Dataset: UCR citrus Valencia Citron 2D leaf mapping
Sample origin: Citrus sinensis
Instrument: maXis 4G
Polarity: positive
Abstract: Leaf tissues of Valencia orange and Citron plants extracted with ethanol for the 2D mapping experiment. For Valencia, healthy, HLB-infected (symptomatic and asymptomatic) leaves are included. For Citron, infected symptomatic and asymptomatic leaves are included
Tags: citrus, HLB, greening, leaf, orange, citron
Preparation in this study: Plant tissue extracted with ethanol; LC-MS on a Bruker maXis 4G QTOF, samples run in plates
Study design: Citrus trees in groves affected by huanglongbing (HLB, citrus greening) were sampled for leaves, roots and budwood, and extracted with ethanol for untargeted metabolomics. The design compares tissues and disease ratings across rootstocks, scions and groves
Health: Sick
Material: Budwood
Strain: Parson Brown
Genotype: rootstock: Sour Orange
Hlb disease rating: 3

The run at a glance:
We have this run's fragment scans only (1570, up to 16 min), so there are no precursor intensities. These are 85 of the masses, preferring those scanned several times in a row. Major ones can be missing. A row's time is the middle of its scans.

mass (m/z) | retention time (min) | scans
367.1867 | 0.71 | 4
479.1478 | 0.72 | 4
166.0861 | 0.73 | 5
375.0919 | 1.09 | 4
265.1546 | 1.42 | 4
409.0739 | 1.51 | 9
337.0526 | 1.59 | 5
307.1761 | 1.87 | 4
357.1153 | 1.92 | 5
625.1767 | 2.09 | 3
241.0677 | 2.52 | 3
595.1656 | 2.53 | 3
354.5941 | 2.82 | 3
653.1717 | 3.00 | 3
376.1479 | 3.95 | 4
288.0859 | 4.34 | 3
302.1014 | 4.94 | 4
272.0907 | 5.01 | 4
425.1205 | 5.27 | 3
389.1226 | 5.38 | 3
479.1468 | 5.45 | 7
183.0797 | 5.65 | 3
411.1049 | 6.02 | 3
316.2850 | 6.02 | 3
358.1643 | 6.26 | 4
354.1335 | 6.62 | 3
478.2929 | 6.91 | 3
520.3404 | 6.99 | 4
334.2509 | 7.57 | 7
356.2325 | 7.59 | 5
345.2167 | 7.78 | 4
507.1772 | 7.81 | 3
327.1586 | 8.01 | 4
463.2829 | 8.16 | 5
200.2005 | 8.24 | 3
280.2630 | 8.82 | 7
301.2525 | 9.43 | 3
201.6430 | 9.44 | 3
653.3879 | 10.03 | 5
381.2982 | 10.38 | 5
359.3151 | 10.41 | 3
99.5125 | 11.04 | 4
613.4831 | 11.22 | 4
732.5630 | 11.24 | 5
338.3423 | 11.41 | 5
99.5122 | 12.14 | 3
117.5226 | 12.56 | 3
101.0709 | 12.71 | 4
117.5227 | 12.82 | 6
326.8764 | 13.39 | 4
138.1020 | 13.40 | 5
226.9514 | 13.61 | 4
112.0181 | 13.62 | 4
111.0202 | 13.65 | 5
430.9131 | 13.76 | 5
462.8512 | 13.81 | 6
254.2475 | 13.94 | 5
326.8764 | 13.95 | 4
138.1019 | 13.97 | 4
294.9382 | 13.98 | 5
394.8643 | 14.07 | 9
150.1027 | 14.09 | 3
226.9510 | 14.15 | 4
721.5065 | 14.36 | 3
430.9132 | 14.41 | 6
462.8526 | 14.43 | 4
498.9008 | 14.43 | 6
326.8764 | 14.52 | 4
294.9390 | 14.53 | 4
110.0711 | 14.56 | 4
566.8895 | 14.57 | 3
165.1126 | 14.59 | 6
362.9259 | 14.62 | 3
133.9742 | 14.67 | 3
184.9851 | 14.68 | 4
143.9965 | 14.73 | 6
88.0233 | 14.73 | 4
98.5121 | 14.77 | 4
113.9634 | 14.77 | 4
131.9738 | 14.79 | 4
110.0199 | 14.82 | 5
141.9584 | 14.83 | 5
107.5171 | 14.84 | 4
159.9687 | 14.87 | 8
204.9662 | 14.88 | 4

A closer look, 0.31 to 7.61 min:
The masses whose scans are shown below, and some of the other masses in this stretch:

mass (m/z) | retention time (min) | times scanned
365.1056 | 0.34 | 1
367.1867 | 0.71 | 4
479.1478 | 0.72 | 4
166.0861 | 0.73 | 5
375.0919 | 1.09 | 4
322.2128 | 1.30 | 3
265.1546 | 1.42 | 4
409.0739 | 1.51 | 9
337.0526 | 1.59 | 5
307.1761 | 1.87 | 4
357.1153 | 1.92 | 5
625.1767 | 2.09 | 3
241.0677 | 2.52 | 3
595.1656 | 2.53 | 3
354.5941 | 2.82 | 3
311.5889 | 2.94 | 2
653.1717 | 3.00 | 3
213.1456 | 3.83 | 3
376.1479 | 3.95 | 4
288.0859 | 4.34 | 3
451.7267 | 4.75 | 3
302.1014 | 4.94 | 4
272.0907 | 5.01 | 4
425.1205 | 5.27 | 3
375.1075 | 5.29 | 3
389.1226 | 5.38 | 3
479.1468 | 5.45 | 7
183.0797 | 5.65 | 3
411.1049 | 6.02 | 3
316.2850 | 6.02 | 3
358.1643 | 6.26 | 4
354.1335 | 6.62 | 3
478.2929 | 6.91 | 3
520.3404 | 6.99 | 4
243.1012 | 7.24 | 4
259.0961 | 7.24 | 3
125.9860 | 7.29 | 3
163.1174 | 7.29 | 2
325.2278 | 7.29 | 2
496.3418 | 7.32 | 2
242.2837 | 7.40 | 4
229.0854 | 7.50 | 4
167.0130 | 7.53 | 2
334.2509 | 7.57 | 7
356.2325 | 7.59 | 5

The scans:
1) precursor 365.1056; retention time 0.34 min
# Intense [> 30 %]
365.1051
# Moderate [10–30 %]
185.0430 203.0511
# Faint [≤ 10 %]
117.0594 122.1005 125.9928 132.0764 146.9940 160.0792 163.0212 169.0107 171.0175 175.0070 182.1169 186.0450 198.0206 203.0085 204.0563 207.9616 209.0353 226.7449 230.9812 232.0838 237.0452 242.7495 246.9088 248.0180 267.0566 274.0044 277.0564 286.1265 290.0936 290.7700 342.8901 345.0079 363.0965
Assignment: Composition C12H22NaO11+; not identified further. Confidence 0.90.
Peak assignments: m/z 365.1051 precursor; m/z 277.0564 C10H13O9+; m/z 203.0511 C6H12NaO6+; m/z 185.0430 C6H10NaO5+; m/z 169.0107 C5H6NaO5+; m/z 163.0212 C3H8NaO6+

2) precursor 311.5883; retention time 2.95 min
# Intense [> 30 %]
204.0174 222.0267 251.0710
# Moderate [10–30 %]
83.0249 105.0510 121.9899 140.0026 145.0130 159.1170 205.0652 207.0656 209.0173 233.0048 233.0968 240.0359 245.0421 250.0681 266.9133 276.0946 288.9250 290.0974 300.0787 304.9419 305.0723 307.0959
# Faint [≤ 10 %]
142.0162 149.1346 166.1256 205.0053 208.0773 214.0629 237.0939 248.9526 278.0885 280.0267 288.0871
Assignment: Low-mass fragments fit 83.0249 C3H3N2O+.

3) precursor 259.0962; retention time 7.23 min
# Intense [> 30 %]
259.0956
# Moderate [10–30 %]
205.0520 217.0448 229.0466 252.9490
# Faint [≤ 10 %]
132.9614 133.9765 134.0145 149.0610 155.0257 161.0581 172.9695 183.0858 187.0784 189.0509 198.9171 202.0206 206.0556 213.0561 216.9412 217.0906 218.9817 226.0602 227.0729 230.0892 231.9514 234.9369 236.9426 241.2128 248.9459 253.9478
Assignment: Best ion formula, uncertain: C15H15O4+.

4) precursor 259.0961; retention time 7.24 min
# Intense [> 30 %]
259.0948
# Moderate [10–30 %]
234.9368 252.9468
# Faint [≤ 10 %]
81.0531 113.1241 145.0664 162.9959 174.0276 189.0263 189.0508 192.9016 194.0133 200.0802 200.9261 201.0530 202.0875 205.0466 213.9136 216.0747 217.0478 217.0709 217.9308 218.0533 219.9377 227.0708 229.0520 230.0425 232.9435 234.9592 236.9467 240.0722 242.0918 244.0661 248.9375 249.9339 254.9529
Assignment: Best ion formula, uncertain: C15H15O4+.

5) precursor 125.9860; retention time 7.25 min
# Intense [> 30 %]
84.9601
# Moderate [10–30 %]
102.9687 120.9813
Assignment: Probably not a sample metabolite as such: calcium adduct ion, CaC3H4NO2+. Confidence 0.65.

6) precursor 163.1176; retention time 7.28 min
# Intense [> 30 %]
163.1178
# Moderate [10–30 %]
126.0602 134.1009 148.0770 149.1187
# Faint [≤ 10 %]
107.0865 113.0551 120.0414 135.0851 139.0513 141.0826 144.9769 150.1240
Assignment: Neutral losses: C2H4 to 135.0851.

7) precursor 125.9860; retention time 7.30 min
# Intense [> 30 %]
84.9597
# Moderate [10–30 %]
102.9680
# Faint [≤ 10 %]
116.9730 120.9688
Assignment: Probably not a sample metabolite as such: calcium adduct ion, CaC3H4NO2+. This scan alone may not settle the call. Confidence 0.87.

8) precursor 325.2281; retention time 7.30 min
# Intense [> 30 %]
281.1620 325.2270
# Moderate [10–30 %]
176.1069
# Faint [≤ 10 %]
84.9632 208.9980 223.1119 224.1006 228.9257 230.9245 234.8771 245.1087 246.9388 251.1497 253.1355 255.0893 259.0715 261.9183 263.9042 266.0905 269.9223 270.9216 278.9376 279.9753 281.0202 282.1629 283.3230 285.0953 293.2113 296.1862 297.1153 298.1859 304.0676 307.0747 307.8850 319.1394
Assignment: Best ion formula, uncertain: C21H29N2O+. Confidence 0.76.
Peak assignments: m/z 325.2270 precursor; m/z 281.1620 C18H21N2O+ (C3H8 lost); m/z 253.1355 C16H17N2O+ (C5H12 lost); m/z 223.1119 C16H15O+; m/z 176.1069 C11H14NO+

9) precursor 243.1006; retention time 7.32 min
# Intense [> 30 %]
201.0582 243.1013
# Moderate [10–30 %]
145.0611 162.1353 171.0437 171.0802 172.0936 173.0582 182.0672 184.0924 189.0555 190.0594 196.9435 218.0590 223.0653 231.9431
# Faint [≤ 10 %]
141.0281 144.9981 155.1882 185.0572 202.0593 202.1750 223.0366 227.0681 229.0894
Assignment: Composition C15H15O3+; not identified further. This scan alone may not settle the call.

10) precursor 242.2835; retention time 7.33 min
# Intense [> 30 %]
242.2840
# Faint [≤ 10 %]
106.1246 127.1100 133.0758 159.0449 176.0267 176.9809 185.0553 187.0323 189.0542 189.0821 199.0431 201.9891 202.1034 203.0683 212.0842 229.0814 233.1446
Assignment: Best ion formula, uncertain: C16H36N+. This scan alone may not settle the call.

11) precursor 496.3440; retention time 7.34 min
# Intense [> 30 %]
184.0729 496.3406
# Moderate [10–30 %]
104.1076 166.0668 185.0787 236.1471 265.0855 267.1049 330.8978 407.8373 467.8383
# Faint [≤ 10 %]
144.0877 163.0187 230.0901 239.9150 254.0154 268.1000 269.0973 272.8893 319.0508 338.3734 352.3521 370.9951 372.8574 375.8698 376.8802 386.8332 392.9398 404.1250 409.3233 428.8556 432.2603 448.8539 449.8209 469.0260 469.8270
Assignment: Composition C24H51NO7P+; not identified further. This scan alone may not settle the call.

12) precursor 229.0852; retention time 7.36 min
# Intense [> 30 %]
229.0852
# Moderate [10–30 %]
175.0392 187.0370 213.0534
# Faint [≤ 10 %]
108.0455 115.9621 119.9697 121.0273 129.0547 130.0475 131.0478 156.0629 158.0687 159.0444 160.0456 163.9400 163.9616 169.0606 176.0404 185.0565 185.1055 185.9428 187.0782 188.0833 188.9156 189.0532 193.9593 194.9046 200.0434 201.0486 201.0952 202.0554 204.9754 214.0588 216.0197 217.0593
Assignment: Composition C14H13O3+; not identified further. This scan alone may not settle the call.

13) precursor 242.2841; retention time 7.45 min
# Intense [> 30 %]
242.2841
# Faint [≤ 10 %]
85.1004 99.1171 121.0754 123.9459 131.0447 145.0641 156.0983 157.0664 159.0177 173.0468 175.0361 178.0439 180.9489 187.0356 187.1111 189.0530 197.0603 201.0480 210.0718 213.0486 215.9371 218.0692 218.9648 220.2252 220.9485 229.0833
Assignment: Composition C16H36N+; not identified further.

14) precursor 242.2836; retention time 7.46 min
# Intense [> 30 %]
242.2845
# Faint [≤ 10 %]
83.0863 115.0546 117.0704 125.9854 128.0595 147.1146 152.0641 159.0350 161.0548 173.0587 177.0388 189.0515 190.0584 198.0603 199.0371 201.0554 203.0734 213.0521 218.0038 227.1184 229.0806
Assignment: Composition C16H36N+; not identified further. This scan alone may not settle the call.

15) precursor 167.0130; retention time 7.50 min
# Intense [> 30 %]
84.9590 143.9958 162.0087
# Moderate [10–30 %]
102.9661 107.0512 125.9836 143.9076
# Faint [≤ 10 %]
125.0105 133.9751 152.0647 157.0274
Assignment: Probably not a sample metabolite as such: calcium adduct ion, CaC5H7N2O2+. Confidence 0.86.

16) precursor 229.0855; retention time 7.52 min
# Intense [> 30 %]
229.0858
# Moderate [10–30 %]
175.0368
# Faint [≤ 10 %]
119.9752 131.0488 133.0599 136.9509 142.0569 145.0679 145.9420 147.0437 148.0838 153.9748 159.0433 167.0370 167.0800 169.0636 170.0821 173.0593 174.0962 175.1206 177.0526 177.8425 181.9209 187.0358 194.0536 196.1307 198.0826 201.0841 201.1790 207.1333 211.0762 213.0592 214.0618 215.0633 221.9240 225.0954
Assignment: Best ion formula, uncertain: C14H13O3+.

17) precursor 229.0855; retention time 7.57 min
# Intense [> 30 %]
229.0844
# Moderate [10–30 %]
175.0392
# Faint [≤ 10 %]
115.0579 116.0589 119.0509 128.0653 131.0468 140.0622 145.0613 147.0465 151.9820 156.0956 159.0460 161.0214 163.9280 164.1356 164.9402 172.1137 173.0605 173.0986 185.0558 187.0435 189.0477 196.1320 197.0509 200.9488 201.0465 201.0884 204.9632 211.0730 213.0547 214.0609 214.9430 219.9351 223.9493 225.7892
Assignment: Composition C14H13O3+; not identified further.

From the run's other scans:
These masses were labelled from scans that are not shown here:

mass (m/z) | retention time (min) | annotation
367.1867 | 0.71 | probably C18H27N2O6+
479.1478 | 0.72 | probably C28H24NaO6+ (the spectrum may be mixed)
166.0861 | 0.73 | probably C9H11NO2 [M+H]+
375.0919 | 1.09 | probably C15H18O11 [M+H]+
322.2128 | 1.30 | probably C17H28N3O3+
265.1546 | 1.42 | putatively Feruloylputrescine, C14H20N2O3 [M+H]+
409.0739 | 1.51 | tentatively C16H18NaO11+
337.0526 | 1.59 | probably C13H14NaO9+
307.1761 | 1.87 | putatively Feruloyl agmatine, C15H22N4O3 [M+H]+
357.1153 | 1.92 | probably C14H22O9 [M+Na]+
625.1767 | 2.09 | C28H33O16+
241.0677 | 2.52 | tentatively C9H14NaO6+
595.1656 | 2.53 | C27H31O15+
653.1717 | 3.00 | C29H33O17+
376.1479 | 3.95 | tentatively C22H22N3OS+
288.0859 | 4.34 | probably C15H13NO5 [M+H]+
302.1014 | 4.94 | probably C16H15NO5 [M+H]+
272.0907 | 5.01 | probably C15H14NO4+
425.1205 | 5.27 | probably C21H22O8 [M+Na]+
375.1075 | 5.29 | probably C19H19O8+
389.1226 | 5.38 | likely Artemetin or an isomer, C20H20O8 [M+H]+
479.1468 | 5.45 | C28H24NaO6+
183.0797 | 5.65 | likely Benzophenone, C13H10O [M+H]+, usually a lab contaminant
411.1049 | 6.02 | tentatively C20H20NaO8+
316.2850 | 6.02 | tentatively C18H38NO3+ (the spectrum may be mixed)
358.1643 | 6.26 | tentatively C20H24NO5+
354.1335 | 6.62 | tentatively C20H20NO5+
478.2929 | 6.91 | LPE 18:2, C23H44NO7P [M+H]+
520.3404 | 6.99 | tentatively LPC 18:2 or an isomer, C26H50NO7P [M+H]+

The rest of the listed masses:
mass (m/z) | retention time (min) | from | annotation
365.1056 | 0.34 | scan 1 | C12H22NaO11+
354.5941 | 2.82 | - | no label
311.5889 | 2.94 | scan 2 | no label
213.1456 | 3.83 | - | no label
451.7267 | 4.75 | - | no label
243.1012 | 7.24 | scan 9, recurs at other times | probably C15H15O3+ (perhaps background, or a peak's tail)
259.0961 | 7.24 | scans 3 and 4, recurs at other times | tentatively C15H15O4+ (perhaps background, or a peak's tail)
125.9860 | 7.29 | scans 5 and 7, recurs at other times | probably a calcium adduct ion (perhaps background, or a peak's tail)
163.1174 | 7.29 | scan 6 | no label
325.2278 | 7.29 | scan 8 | tentatively C21H29N2O+
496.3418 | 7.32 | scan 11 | probably C24H51NO7P+
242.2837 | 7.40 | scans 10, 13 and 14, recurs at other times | tentatively C16H36N+ (perhaps background, or a peak's tail)
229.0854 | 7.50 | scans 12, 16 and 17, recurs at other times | probably C14H13O3+ (perhaps background, or a peak's tail)
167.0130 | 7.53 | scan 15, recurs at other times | probably a calcium adduct ion (perhaps background, or a peak's tail)
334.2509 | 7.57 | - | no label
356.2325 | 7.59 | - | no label